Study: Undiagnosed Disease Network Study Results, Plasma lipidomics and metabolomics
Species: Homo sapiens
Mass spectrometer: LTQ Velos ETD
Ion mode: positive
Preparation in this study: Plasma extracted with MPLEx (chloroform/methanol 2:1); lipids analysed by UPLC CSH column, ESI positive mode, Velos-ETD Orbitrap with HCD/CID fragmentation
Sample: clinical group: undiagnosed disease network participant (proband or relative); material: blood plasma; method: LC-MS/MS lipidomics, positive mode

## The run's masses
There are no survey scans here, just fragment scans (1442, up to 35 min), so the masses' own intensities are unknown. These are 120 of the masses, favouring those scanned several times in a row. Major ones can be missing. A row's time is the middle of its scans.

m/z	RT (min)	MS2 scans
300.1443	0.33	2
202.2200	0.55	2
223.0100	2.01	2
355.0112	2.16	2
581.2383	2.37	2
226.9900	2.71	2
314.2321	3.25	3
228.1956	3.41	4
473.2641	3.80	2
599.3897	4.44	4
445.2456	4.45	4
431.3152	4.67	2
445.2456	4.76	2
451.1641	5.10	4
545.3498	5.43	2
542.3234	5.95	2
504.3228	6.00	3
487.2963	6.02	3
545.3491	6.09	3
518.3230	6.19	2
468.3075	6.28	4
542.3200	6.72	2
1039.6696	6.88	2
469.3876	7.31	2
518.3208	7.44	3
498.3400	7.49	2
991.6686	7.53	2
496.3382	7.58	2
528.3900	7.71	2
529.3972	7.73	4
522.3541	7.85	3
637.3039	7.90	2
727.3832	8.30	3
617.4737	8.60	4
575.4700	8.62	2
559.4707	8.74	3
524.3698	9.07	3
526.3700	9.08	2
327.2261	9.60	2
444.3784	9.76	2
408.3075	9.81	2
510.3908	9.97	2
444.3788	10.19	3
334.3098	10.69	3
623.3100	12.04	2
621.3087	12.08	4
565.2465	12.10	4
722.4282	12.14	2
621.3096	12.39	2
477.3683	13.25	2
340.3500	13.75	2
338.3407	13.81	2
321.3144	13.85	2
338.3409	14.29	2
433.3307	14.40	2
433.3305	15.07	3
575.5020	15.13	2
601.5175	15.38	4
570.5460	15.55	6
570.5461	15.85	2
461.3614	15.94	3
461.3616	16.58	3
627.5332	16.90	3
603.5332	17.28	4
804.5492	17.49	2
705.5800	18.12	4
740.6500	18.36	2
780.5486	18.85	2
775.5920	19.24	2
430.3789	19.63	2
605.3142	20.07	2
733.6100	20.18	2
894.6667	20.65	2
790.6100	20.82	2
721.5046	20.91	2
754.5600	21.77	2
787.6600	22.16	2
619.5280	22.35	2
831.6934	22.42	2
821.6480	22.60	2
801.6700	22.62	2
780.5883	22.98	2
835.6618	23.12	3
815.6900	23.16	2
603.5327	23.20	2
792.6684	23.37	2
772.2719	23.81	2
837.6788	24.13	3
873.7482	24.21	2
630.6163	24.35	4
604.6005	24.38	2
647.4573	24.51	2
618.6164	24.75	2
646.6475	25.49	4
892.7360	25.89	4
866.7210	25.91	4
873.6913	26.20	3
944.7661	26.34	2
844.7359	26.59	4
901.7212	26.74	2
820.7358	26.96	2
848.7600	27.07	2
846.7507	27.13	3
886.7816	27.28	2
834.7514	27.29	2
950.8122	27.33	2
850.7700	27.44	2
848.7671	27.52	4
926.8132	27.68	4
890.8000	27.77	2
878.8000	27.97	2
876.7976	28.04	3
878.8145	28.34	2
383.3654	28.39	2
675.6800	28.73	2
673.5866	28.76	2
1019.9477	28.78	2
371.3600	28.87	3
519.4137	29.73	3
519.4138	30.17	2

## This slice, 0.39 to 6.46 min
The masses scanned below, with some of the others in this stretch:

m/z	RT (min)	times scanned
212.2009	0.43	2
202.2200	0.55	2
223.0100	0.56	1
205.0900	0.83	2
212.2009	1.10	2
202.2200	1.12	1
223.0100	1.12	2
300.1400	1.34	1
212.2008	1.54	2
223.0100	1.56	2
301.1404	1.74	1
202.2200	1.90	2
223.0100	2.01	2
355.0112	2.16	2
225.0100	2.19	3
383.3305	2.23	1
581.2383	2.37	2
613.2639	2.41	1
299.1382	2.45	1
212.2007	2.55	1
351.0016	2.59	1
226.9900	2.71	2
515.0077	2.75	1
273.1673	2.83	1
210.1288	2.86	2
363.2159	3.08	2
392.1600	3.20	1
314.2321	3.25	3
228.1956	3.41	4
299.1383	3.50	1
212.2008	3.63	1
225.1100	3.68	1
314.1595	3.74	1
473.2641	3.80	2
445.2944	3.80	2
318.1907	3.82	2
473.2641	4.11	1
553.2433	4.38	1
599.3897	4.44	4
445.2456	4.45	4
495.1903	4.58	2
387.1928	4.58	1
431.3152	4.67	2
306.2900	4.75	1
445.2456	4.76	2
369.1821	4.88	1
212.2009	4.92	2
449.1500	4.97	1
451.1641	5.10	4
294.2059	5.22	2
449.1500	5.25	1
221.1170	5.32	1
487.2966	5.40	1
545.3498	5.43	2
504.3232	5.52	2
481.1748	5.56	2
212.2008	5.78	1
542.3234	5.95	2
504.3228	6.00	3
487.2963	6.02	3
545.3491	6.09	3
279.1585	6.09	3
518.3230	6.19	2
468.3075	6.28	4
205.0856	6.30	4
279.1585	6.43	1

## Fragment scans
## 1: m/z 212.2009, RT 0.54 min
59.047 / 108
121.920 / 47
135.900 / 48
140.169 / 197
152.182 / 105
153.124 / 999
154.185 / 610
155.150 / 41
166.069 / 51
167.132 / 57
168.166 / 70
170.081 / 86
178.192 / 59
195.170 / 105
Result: Best ion formula, uncertain: C13H26NO+. A better scan would help confirm this. Some main peaks are unassigned, so the spectrum may be mixed.

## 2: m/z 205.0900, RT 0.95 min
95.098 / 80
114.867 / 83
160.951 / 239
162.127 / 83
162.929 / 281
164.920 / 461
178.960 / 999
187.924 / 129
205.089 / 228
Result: Likely inorganic or metal-containing ion.

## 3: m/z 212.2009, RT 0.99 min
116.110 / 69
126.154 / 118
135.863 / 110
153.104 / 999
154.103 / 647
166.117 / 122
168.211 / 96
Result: Best ion formula, uncertain: C13H26NO+. A better scan would help confirm this. Some main peaks are unassigned, so the spectrum may be mixed.

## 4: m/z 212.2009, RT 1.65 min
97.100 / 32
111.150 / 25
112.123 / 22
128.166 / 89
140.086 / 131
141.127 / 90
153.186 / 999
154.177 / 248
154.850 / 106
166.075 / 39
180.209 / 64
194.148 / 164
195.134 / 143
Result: Best ion formula, uncertain: C13H26NO+. A better scan would help confirm this. Some main peaks are unassigned, so the spectrum may be mixed.

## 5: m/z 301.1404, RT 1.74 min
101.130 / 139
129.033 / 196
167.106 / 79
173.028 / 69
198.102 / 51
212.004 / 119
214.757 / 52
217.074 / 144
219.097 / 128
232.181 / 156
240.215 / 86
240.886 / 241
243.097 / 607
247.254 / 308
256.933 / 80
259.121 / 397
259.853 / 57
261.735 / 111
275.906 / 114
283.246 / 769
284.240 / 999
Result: Composition C16H22NaO4+; not identified further. This ion alone may not settle the call. Some main peaks are unassigned, so the spectrum may be mixed.

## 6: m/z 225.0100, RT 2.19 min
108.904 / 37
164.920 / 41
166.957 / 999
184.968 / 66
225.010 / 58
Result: Likely inorganic or metal-containing ion.

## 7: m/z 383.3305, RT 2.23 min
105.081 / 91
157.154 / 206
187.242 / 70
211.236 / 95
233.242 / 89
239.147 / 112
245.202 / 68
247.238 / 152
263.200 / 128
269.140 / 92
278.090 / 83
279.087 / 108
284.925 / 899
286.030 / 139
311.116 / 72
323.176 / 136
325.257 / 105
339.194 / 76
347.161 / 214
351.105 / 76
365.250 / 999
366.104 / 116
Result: Best ion formula, uncertain: C27H43O+. A better scan would help confirm this. Some main peaks are unassigned, so the spectrum may be mixed.

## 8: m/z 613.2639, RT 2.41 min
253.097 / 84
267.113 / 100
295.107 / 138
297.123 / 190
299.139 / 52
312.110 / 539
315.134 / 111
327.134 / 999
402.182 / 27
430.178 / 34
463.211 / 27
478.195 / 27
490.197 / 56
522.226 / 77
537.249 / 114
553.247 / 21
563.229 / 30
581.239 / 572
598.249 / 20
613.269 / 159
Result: Likely formula C34H36N4O7 ([M+H]+, ion C34H37N4O7+). Likely class: Tetrapyrroles and derivatives.
Annotated peaks: m/z 613.269 C34H37N4O7+ precursor; m/z 581.239 C33H33N4O6+; m/z 537.249 C32H33N4O4+; m/z 522.226 C33H32NO5+; m/z 490.197 C27H28N3O6+; m/z 327.134 C18H19N2O4+; m/z 315.134 C17H19N2O4+; m/z 312.110 C17H16N2O4+•; m/z 299.139 C17H19N2O3+; m/z 297.123 C17H17N2O3+; m/z 295.107 C17H15N2O3+; m/z 267.113 C16H15N2O2+; m/z 253.097 C15H13N2O2+

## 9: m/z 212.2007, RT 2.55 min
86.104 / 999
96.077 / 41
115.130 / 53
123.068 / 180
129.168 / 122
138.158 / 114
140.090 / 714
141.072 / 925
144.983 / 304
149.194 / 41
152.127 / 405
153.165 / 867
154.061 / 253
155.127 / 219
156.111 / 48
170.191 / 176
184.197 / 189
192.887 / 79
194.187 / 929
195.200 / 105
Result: Best ion formula, uncertain: C13H26NO+. A better scan would help confirm this. Some main peaks are unassigned, so the spectrum may be mixed.

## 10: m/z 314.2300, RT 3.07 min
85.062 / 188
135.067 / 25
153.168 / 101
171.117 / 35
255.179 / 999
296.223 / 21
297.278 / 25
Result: Best ion formula, uncertain: C17H32NO4+. A better scan would help confirm this. Some main peaks are unassigned, so the spectrum may be mixed.

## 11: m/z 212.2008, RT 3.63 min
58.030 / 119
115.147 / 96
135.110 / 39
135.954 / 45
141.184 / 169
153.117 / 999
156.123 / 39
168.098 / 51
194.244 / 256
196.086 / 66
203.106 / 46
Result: Best ion formula, uncertain: C13H26NO+. Some main peaks are unassigned, so the spectrum may be mixed.

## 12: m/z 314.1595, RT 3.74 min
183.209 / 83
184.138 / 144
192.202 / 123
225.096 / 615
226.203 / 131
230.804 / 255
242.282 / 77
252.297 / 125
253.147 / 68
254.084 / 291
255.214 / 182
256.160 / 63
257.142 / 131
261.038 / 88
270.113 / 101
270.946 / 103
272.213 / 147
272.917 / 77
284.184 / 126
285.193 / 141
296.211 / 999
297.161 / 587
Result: Best ion formula, uncertain: C15H24NO6+. A better scan would help confirm this. Some main peaks are unassigned, so the spectrum may be mixed.

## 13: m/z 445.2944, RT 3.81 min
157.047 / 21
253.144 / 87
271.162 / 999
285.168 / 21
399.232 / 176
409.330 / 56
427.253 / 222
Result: Composition C27H41O5+; not identified further. A better scan would help confirm this. Some main peaks are unassigned, so the spectrum may be mixed.

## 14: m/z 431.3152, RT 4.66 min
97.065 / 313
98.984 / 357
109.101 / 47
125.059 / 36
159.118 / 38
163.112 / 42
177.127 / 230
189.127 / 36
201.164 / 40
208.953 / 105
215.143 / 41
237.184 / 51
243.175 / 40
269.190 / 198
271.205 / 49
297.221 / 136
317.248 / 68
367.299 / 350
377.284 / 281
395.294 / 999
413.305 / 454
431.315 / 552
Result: [M+H]+ of C27H42O4, probably CC(CCCC(C)C1CCC2C3C(O)CC4=CC(=O)CCC4(C)C3CCC12C)C(=O)O. Likely class: Steroids and steroid derivatives.
Annotated peaks: m/z 431.315 C27H43O4+ precursor; m/z 413.305 C27H41O3+; m/z 395.294 C27H39O2+; m/z 377.284 C27H37O+; m/z 367.299 C26H39O+; m/z 317.248 C21H33O2+; m/z 297.221 C21H29O+; m/z 271.205 C19H27O+; m/z 269.190 C19H25O+; m/z 243.175 C17H23O+; m/z 237.184 C15H25O2+; m/z 215.143 C15H19O+; m/z 201.164 C15H21+; m/z 177.127 C12H17O+; m/z 163.112 C11H15O+; m/z 109.101 C8H13+; m/z 97.065 C6H9O+
Possible structures for C27H42O4 [M+H]+ (probability): CC(CCCC(C)C1CCC2C3C(O)CC4=CC(=O)CCC4(C)C3CCC12C)C(=O)O (0.86); CC(CCCC(C)C1C(O)CC2C3CC=C4CC(=O)CCC4(C)C3CCC21C)C(=O)O (0.03); something else (0.11)

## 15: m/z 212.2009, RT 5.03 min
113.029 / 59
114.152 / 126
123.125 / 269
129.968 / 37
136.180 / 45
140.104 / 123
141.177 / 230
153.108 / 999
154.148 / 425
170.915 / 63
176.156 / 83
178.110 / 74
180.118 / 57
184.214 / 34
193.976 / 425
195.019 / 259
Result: Best ion formula, uncertain: C13H26NO+. A better scan would help confirm this. Some main peaks are unassigned, so the spectrum may be mixed.

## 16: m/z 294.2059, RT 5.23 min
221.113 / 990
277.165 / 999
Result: Best ion formula, uncertain: C17H28NO3+.

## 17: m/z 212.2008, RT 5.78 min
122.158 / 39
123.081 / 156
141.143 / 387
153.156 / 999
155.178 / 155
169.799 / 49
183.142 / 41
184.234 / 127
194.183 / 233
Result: Best ion formula, uncertain: C13H26NO+. Some main peaks are unassigned, so the spectrum may be mixed.

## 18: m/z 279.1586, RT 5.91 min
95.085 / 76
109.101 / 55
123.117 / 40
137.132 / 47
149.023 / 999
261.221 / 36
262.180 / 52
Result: [M+H]+ of C16H22O4; a weak lead is Dibutyl phthalate, CCCCOC(=O)c1ccccc1C(=O)OCCCC or something close to it. Likely class: Benzene and substituted derivatives.
Annotated peaks: m/z 149.023 C8H5O3+; m/z 137.132 C10H17+; m/z 109.101 C8H13+; m/z 95.085 C7H11+

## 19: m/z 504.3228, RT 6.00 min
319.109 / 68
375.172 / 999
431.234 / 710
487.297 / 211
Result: Best ion formula, uncertain: C29H47NO4P+.
Annotated peaks: m/z 487.297 C29H44O4P+; m/z 431.234 C25H36O4P+; m/z 375.172 C21H28O4P+; m/z 319.109 C17H20O4P+
Possible structures for C29H43O4P [M+NH4]+ (probability): CC(C)(C)c1cc2c(c(C(C)(C)C)c1)OP(=O)(O)Oc1c(cc(C(C)(C)C)cc1C(C)(C)C)C2 (0.47); something else (0.53)

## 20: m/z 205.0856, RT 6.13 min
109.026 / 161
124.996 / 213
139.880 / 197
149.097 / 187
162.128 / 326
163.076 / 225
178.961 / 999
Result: Best ion formula, uncertain: C12H13O3+. A better scan would help confirm this.

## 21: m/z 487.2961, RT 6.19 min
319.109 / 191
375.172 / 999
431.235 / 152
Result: Tentatively CC(C)(C)c1cc2c(c(C(C)(C)C)c1)OP(=O)(O)Oc1c(cc(C(C)(C)C)cc1C(C)(C)C)C2 (C29H43O4P, [M+H]+). Likely class: Organic phosphoric acids and derivatives.
Annotated peaks: m/z 431.235 C25H36O4P+; m/z 375.172 C21H28O4P+; m/z 319.109 C17H20O4P+
Possible structures for C29H43O4P [M+H]+ (probability): CC(C)(C)c1cc2c(c(C(C)(C)C)c1)OP(=O)(O)Oc1c(cc(C(C)(C)C)cc1C(C)(C)C)C2 (0.54); CC(C)(C)c1ccc2c(C(C)(C)C)c1Cc1c(C(C)(C)C)ccc(c1C(C)(C)C)OP(=O)(O)O2 (0.04); COP1(=O)Oc2c(cc(C(C)(C)C)cc2C(C)(C)C)-c2cc(C(C)(C)C)cc(C(C)(C)C)c2O1 (0.04); CC(C)(C)c1cc2c(c(C(C)(C)C)c1)Cc1c(cc(C(C)(C)C)cc1C(C)(C)C)OP(=O)(O)O2 (0.04); something else (0.34)

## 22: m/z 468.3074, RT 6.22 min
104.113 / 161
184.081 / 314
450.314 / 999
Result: Composition C22H47NO7P+; not identified further. A better scan would help confirm this. Some main peaks are unassigned, so the spectrum may be mixed.

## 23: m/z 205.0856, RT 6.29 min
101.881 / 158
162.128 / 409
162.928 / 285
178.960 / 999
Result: Likely inorganic or metal-containing ion. A better scan would help confirm this.

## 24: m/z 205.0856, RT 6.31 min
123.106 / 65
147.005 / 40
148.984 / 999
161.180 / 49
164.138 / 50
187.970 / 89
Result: Best ion formula, uncertain: C12H13O3+. A better scan would help confirm this. Some main peaks are unassigned, so the spectrum may be mixed.

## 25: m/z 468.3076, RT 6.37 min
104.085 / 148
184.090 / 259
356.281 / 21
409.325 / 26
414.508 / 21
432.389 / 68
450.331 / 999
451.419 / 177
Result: Composition C22H47NO7P+; not identified further. A better scan would help confirm this. Some main peaks are unassigned, so the spectrum may be mixed.

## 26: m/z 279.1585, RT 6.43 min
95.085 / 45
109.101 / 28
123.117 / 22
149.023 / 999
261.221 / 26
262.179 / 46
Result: [M+H]+ of C16H22O4; a weak lead is Dibutyl phthalate, CCCCOC(=O)c1ccccc1C(=O)OCCCC or something close to it. Likely class: Benzene and substituted derivatives.
Annotated peaks: m/z 149.023 C8H5O3+; m/z 95.085 C7H11+

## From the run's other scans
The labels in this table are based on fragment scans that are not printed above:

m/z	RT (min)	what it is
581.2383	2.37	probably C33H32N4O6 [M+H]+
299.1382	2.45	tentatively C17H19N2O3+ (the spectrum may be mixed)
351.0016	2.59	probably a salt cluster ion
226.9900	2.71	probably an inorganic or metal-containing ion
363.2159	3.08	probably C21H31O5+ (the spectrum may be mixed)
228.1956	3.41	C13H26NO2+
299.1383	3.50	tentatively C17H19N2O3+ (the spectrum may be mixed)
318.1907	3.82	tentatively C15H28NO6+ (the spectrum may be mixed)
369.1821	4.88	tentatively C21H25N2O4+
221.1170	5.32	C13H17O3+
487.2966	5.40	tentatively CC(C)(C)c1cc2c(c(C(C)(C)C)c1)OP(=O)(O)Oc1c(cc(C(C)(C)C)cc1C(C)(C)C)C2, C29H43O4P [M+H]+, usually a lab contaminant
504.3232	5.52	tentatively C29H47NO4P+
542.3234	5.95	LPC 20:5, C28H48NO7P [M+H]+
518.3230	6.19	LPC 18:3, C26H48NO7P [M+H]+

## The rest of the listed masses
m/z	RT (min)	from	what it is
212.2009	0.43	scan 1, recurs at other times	tentatively C13H26NO+ (the spectrum may be mixed) (perhaps background, or a peak's tail)
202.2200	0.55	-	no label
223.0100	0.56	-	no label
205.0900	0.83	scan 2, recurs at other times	probably an inorganic or metal-containing ion (perhaps background, or a peak's tail)
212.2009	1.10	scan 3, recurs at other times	tentatively C13H26NO+ (the spectrum may be mixed) (perhaps background, or a peak's tail)
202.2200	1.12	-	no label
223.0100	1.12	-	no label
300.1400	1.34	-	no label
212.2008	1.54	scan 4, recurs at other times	tentatively C13H26NO+ (the spectrum may be mixed) (perhaps background, or a peak's tail)
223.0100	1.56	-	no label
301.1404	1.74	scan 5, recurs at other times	probably C16H22NaO4+ (the spectrum may be mixed) (perhaps background, or a peak's tail)
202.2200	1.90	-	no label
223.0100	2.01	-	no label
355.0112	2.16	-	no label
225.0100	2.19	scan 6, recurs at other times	probably an inorganic or metal-containing ion (perhaps background, or a peak's tail)
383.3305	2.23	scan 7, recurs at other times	tentatively C27H43O+ (the spectrum may be mixed) (perhaps background, or a peak's tail)
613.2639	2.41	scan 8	probably C34H36N4O7 [M+H]+
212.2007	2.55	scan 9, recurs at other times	tentatively C13H26NO+ (the spectrum may be mixed) (perhaps background, or a peak's tail)
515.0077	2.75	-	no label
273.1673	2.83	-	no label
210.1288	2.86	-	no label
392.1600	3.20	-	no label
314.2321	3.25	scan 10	tentatively C17H32NO4+ (the spectrum may be mixed)
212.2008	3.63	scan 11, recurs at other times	tentatively C13H26NO+ (the spectrum may be mixed) (perhaps background, or a peak's tail)
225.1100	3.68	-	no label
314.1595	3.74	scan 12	tentatively C15H24NO6+ (the spectrum may be mixed)
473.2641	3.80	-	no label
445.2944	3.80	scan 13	probably C27H41O5+ (the spectrum may be mixed)
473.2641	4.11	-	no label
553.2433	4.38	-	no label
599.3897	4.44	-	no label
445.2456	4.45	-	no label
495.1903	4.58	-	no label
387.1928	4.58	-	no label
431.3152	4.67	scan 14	likely CC(CCCC(C)C1CCC2C3C(O)CC4=CC(=O)CCC4(C)C3CCC12C)C(=O)O, C27H42O4 [M+H]+
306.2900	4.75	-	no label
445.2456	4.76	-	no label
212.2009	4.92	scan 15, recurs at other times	tentatively C13H26NO+ (the spectrum may be mixed) (perhaps background, or a peak's tail)
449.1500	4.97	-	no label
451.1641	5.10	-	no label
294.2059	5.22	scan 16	tentatively C17H28NO3+
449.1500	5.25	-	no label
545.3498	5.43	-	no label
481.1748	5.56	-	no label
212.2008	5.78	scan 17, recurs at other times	tentatively C13H26NO+ (the spectrum may be mixed) (perhaps background, or a peak's tail)
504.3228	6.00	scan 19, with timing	probably [M+NH4]+ of the molecule that gives 487.2963 (C29H43O4P), usually a lab contaminant
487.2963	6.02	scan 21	tentatively CC(C)(C)c1cc2c(c(C(C)(C)C)c1)OP(=O)(O)Oc1c(cc(C(C)(C)C)cc1C(C)(C)C)C2, C29H43O4P [M+H]+, usually a lab contaminant
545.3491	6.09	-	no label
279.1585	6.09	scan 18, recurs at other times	tentatively Dibutyl phthalate or an isomer, C16H22O4 [M+H]+, usually a lab contaminant (perhaps background, or a peak's tail)
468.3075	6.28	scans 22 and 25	probably C22H47NO7P+ (the spectrum may be mixed)
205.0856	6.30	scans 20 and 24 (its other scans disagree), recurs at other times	tentatively C12H13O3+ (perhaps background, or a peak's tail)
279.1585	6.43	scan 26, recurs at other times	tentatively Dibutyl phthalate or an isomer, C16H22O4 [M+H]+, usually a lab contaminant (perhaps background, or a peak's tail)

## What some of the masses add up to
- At 6.02 min, 2 masses probably come from one molecule, tentatively CC(C)(C)c1cc2c(c(C(C)(C)C)c1)OP(=O)(O)Oc1c(cc(C(C)(C)C)cc1C(C)(C)C)C2 (C29H43O4P), usually a lab contaminant: 487.2963 [M+H]+ and 504.3228 [M+NH4]+.